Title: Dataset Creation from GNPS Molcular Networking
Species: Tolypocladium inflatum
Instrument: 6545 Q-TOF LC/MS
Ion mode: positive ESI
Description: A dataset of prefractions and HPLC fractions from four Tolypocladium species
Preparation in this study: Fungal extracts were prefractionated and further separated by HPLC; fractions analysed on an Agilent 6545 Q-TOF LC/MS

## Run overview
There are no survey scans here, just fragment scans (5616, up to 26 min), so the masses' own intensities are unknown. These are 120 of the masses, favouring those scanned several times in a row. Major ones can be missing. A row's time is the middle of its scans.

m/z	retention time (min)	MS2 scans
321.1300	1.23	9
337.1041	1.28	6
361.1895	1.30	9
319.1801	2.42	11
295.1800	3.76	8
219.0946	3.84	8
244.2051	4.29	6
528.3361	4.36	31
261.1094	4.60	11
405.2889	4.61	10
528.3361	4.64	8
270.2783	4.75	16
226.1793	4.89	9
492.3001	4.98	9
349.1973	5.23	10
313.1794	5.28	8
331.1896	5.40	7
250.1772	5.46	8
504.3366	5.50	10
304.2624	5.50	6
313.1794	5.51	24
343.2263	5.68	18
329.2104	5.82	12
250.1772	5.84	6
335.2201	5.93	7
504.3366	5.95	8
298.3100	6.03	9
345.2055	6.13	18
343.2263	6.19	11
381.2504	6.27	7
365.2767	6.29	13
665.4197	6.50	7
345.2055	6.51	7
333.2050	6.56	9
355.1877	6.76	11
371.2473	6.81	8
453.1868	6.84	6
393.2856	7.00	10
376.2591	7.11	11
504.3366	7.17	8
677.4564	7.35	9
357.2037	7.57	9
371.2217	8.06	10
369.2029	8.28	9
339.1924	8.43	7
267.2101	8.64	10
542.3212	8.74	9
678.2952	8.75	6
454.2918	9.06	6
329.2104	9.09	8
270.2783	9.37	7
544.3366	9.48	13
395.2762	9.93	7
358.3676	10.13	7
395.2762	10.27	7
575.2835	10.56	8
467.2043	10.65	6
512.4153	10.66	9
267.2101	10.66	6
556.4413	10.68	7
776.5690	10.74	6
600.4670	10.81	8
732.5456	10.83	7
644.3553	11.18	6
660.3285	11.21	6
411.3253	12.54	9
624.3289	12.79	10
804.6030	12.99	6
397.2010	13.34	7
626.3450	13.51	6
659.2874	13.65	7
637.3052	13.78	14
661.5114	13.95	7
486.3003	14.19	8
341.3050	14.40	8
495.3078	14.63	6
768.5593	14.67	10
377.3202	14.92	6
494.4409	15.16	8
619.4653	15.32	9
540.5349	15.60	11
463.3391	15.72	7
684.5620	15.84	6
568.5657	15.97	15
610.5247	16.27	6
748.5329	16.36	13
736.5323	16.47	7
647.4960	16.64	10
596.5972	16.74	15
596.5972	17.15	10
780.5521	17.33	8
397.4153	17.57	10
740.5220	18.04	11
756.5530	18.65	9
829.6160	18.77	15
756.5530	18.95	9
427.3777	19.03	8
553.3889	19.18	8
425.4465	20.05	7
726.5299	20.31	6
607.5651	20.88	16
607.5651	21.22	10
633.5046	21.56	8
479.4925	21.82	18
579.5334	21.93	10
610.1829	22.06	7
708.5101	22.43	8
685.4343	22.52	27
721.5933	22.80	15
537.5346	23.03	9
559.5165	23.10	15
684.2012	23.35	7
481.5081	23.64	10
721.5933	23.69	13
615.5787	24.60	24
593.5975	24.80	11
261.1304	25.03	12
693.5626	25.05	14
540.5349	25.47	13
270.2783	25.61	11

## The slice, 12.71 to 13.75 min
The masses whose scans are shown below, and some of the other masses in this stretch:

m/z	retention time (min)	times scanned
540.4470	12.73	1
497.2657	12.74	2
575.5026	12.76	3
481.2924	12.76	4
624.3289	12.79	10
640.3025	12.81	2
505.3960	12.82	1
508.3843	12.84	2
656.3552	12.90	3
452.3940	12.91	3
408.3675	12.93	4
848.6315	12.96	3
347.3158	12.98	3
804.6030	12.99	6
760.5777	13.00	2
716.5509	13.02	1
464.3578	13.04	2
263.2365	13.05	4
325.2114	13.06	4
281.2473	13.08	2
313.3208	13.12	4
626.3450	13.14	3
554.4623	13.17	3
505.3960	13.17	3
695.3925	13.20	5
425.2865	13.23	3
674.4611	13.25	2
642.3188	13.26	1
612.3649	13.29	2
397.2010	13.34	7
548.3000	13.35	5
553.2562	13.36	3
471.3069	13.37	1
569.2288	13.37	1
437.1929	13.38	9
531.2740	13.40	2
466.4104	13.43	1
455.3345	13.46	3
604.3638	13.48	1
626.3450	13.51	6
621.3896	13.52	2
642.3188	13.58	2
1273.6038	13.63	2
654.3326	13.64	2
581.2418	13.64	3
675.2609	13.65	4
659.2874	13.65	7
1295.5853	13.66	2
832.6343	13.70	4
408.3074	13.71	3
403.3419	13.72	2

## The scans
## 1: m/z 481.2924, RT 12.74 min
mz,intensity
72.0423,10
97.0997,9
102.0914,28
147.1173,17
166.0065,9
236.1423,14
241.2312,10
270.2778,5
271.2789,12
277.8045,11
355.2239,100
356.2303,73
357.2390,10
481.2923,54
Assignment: Tentative composition C28H42NaO5+. This scan alone may not settle the call.

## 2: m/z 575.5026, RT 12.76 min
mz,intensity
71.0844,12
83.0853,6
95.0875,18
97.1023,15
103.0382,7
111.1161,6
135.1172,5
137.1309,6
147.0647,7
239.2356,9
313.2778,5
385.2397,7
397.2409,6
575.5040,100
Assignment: The ion is C37H67O4+.

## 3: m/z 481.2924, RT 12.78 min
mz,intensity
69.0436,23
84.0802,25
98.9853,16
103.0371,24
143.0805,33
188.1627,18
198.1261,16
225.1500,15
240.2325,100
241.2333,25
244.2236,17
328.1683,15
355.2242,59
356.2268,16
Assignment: Small ions: 84.0802 C5H10N+. Often a marker: 84.0802 (lysine or pipecolate immonium); isomers are possible. Formula: undetermined. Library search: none.

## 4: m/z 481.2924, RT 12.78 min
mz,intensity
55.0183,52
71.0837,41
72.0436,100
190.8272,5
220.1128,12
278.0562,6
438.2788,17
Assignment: Tentative composition C28H42NaO5+. This scan alone may not settle the call. Much of the strong signal is not assigned to this ion.

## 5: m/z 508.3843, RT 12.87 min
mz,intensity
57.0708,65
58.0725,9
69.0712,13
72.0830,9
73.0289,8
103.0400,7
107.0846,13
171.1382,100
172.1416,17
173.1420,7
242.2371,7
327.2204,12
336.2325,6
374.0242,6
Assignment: Likely formula C26H50O8 ([M+NH4]+, ion C26H54NO8+). This scan alone may not settle the call.
Peaks:
m/z 73.0289 C3H5O2+
m/z 107.0846 C8H11+
m/z 171.1382 C10H19O2+
Chance of each structure for C26H50O8 [M+NH4]+:
CCCCC(CC)C(=O)OCCOCCOCCOCCOCCOC(=O)C(CC)CCCC 0.44
CCCCCCCC(=O)OCCOCCOCCOCCOCCOC(=O)C(CC)CCCC 0.06
something else 0.50

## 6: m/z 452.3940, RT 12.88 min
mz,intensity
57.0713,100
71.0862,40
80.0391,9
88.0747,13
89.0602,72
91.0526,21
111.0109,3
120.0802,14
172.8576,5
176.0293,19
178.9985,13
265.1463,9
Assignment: The ion is C24H54NO6+. This scan alone may not settle the call.

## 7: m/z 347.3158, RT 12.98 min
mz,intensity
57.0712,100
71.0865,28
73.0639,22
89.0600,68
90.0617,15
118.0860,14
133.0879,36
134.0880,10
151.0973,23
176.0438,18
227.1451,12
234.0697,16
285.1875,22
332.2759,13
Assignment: Tentative composition C20H43O4+. This scan alone may not settle the call.

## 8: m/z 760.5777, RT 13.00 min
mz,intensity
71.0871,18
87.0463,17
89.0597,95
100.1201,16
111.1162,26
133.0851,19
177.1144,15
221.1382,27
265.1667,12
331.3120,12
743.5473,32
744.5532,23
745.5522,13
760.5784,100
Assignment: Likely formula C38H78O13 ([M+NH4]+, ion C38H82NO13+).
Peaks:
m/z 89.0597 C4H9O2+
m/z 111.1162 C8H15+
m/z 133.0851 C6H13O3+
m/z 177.1144 C11H15NO+•
m/z 221.1382 C10H21O5+
m/z 265.1667 C15H23NO3+•
m/z 760.5784 precursor
Chance of each structure for C38H78O13 [M+NH4]+:
CCCCCCCCCCCCCCOCCOCCOCCOCCOCCOCCOCCOCCOCCOCCOCCOCCO 0.18
something else 0.82

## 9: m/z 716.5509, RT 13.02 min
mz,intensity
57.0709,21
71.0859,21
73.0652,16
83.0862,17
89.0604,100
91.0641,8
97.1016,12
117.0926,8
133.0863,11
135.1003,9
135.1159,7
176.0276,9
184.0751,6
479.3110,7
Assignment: Tentatively CCCCCCCCCCCCCCOCCOCCOCCOCCOCCOCCOCCOCCOCCOCCOCCO or a related isomer (C36H74O12, [M+NH4]+).
Peaks:
m/z 71.0859 C5H11+
m/z 73.0652 C4H9O+
m/z 83.0862 C6H11+
m/z 89.0604 C4H9O2+
m/z 97.1016 C7H13+
m/z 133.0863 C6H13O3+
m/z 135.1159 C10H15+
m/z 184.0751 C12H10NO+
Chance of each structure for C36H74O12 [M+NH4]+:
CCCCCCCCCCCCCCOCCOCCOCCOCCOCCOCCOCCOCCOCCOCCOCCO 0.20
CCCCCCCCCCCCOCC(CC)OCCOCCOCCOCCOCCOCCOCCOCCOCCOCCO 0.06
something else 0.74

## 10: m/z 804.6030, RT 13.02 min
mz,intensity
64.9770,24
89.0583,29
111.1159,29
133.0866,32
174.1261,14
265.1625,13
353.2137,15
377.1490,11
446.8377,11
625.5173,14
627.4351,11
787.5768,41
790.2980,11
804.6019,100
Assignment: Tentative composition C40H86NO14+. This scan alone may not settle the call.

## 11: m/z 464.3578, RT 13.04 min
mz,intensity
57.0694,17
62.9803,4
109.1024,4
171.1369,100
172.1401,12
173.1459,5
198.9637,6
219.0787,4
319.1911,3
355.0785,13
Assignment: Likely Tetraethylene glycol di(2-ethylhexanoate), CCCCC(CC)C(=O)OCCOCCOCCOCCOC(=O)C(CC)CCCC (C24H46O7, [M+NH4]+). This scan alone may not settle the call.
Peaks:
m/z 57.0694 C4H9+ from *CCCC
m/z 171.1369 C10H19O2+ from *CCOC(=O)C(CC)CCCC
Chance of each structure for C24H46O7 [M+NH4]+:
Tetraethylene glycol di(2-ethylhexanoate), CCCCC(CC)C(=O)OCCOCCOCCOCCOC(=O)C(CC)CCCC 0.85
something else 0.15

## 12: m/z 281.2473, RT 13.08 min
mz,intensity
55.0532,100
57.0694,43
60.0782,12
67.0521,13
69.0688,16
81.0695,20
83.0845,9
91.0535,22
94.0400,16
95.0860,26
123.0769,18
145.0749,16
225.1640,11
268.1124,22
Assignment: Likely formula C18H32O2 ([M+H]+, ion C18H33O2+).
Peaks:
m/z 55.0532 C4H7+
m/z 57.0694 C4H9+
m/z 69.0688 C5H9+
m/z 81.0695 C6H9+
m/z 83.0845 C6H11+
m/z 91.0535 C7H7+
m/z 95.0860 C7H11+

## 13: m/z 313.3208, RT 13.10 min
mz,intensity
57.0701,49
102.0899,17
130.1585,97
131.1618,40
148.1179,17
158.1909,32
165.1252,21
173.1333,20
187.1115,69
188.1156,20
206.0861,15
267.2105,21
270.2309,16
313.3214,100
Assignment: Tentative composition C19H41N2O+.

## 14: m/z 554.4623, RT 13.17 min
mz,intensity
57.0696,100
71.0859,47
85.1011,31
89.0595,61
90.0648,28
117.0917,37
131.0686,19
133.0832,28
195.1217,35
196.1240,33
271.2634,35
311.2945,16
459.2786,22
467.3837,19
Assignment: Tentative composition C29H64NO8+. This scan alone may not settle the call.
Peaks:
m/z 57.0696 C4H9+
m/z 71.0859 C5H11+
m/z 85.1011 C6H13+
m/z 117.0917 C6H13O2+
m/z 195.1217 C8H19O5+
m/z 196.1240 C15H16+•
m/z 271.2634 C17H35O2+
Chance of each structure for C29H60O8 [M+NH4]+:
CCCCCCCCCCCCCCCOCCOCCOCCOCCOCCOCCOCCO 0.24
something else 0.76

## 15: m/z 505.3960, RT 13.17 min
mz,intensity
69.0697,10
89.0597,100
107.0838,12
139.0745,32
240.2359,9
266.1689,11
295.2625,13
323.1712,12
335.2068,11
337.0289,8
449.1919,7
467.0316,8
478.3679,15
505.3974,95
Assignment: Small ions: 89.0597 C4H9O2+, 69.0697 C5H9+. Often a marker: 89.0597 (polyethylene glycol unit); isomers are possible. Formula: undetermined. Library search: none.

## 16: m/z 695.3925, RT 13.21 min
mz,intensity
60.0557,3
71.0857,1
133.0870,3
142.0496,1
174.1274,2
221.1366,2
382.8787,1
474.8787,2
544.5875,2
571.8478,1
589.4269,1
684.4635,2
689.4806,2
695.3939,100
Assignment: Small ions: 174.1274 C12H16N+, 142.0496 C6H8NO3+, 71.0857 C5H11+. Formula: undetermined. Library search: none.

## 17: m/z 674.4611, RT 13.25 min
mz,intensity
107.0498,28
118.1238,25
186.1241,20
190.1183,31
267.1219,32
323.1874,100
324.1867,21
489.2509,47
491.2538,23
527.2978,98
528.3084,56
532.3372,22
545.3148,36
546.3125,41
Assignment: The ion is C39H64NO8+. This scan alone may not settle the call.

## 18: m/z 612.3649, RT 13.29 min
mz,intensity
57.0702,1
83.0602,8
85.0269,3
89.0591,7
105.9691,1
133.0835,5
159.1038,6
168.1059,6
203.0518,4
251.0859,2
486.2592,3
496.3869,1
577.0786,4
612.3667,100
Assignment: Small ions: 89.0591 C4H9O2+, 83.0602 C4H7N2+, 57.0702 C4H9+. Often a marker: 89.0591 (polyethylene glycol unit); isomers are possible. Formula: undetermined. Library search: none.

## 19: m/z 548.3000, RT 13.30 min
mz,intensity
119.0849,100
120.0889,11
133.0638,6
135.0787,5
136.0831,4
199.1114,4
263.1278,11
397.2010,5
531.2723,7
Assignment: Small ions: 119.0849 C9H11+. Formula: undetermined. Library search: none.

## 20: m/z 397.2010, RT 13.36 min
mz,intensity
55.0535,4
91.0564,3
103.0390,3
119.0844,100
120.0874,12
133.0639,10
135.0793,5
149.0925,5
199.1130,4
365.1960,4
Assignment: Tentative composition C24H29O5+. Another ion of the same compound would help confirm this.
Peaks:
m/z 55.0535 C4H7+
m/z 119.0844 C9H11+
m/z 133.0639 C9H9O+

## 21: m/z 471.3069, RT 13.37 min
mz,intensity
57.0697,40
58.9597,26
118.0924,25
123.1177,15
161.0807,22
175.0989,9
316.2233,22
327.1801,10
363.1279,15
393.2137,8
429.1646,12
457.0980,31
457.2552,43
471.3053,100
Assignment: Small ions: 161.0807 C7H13O4+, 57.0697 C4H9+. Formula: undetermined. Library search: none.

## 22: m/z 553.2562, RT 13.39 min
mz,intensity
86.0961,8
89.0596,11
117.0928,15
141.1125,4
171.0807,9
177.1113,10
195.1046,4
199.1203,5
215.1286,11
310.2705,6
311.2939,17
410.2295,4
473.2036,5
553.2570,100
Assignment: Small ions: 89.0596 C4H9O2+, 86.0961 C5H12N+. Often a marker: 89.0596 (polyethylene glycol unit), 86.0961 (leucine or isoleucine immonium); isomers are possible. Formula: undetermined. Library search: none.

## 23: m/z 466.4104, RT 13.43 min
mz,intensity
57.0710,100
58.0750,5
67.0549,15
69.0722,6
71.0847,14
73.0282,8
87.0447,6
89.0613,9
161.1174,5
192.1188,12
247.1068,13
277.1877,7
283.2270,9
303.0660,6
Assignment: Tentative composition C25H56NO6+. This scan alone may not settle the call.

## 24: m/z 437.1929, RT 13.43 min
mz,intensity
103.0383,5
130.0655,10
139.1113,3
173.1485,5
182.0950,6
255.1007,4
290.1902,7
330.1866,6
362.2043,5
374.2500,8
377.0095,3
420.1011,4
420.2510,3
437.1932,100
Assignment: Tentative composition C24H30NaO6+. This scan alone may not settle the call.

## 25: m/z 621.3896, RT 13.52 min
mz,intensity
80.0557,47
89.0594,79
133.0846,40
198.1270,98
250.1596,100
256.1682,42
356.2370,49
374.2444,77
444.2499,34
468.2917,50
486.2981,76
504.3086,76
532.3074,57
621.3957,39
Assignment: Tentative composition C37H53N2O6+. This scan alone may not settle the call.
Peaks:
m/z 198.1270 C14H16N+
m/z 250.1596 C18H20N+
m/z 356.2370 C26H30N+
m/z 374.2444 C23H34O4+•
m/z 444.2499 C26H36O6+•
m/z 486.2981 C29H42O6+•
m/z 621.3957 precursor

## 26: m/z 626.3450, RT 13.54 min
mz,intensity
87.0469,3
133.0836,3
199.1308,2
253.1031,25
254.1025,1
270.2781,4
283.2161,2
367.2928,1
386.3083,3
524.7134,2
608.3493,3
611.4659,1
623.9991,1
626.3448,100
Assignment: Tentative composition C37H49NNaO6+. Another ion of the same compound would help confirm this.

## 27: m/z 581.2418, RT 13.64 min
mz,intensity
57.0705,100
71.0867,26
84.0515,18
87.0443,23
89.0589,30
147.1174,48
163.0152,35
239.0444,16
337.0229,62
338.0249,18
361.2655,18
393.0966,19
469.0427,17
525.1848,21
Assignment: Small ions: 87.0443 C4H7O2+. Formula: undetermined. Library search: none.

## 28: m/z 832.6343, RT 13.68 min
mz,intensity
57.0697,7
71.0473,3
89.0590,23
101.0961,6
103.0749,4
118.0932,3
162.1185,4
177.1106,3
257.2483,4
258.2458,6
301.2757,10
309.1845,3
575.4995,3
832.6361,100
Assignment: Tentative composition C42H90NO14+. This scan alone may not settle the call.
Peaks:
m/z 57.0697 C4H9+
m/z 89.0590 C4H9O2+
m/z 101.0961 C6H13O+
m/z 103.0749 C5H11O2+
m/z 301.2757 C21H35N+•
m/z 309.1845 C21H25O2+
m/z 832.6361 precursor

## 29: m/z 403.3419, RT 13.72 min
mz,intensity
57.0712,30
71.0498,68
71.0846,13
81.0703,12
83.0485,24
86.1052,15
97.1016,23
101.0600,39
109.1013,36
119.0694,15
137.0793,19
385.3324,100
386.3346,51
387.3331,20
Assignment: Tentative composition C23H47O5+. This scan alone may not settle the call.

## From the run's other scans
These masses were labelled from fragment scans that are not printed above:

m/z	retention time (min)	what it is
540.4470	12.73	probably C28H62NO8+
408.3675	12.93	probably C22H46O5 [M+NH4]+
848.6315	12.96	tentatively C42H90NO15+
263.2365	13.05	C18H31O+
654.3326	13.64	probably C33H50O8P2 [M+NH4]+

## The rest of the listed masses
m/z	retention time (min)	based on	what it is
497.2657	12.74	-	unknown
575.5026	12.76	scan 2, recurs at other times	probably C37H67O4+ (perhaps background, or a peak's tail)
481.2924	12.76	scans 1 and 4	tentatively C28H42NaO5+
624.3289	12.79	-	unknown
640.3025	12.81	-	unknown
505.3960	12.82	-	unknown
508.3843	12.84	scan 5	probably C26H50O8 [M+NH4]+, in a PEG-type series, so probably a contaminant
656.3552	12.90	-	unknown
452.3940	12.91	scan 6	probably C24H54NO6+
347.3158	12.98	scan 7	tentatively C20H43O4+
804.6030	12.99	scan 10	tentatively C40H86NO14+
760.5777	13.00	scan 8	probably C38H78O13 [M+NH4]+
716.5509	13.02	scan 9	tentatively CCCCCCCCCCCCCCOCCOCCOCCOCCOCCOCCOCCOCCOCCOCCOCCO or an isomer, C36H74O12 [M+NH4]+, usually a lab contaminant
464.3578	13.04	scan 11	likely Tetraethylene glycol di(2-ethylhexanoate), C24H46O7 [M+NH4]+, usually a lab contaminant
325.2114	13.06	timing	probably [M+2Na-H]+ of the molecule that gives 281.2473 (C18H32O2)
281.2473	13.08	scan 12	probably C18H32O2 [M+H]+
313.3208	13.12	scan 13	tentatively C19H41N2O+
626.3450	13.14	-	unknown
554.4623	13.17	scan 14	tentatively C29H64NO8+
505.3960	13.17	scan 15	unknown
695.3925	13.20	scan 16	unknown
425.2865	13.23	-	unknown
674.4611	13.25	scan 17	probably C39H64NO8+
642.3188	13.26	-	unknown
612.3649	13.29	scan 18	unknown
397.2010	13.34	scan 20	tentatively C24H29O5+
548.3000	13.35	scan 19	unknown
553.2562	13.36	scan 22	unknown
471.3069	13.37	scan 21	unknown
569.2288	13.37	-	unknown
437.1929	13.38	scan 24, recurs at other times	tentatively C24H30NaO6+ (perhaps background, or a peak's tail)
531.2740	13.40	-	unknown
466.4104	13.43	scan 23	tentatively C25H56NO6+
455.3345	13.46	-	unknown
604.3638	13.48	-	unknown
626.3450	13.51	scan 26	tentatively C37H49NNaO6+
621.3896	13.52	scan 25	tentatively C37H53N2O6+
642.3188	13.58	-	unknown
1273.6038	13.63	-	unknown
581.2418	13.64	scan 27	unknown
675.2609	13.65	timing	probably [M+K]+ of the molecule that gives 654.3326 (C33H50O8P2)
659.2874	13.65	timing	probably [M+Na]+ of the molecule that gives 654.3326 (C33H50O8P2)
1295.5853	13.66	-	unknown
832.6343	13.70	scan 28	tentatively C42H90NO14+
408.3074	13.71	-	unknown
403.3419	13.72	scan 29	tentatively C23H47O5+

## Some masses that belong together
- At 13.08 min, 2 masses probably come from one molecule, C18H32O2: 281.2473 [M+H]+ and 325.2114 [M+2Na-H]+.
- At 13.64 min, 3 masses probably come from one molecule, C33H50O8P2: 654.3326 [M+NH4]+, 659.2874 [M+Na]+ and 675.2609 [M+K]+.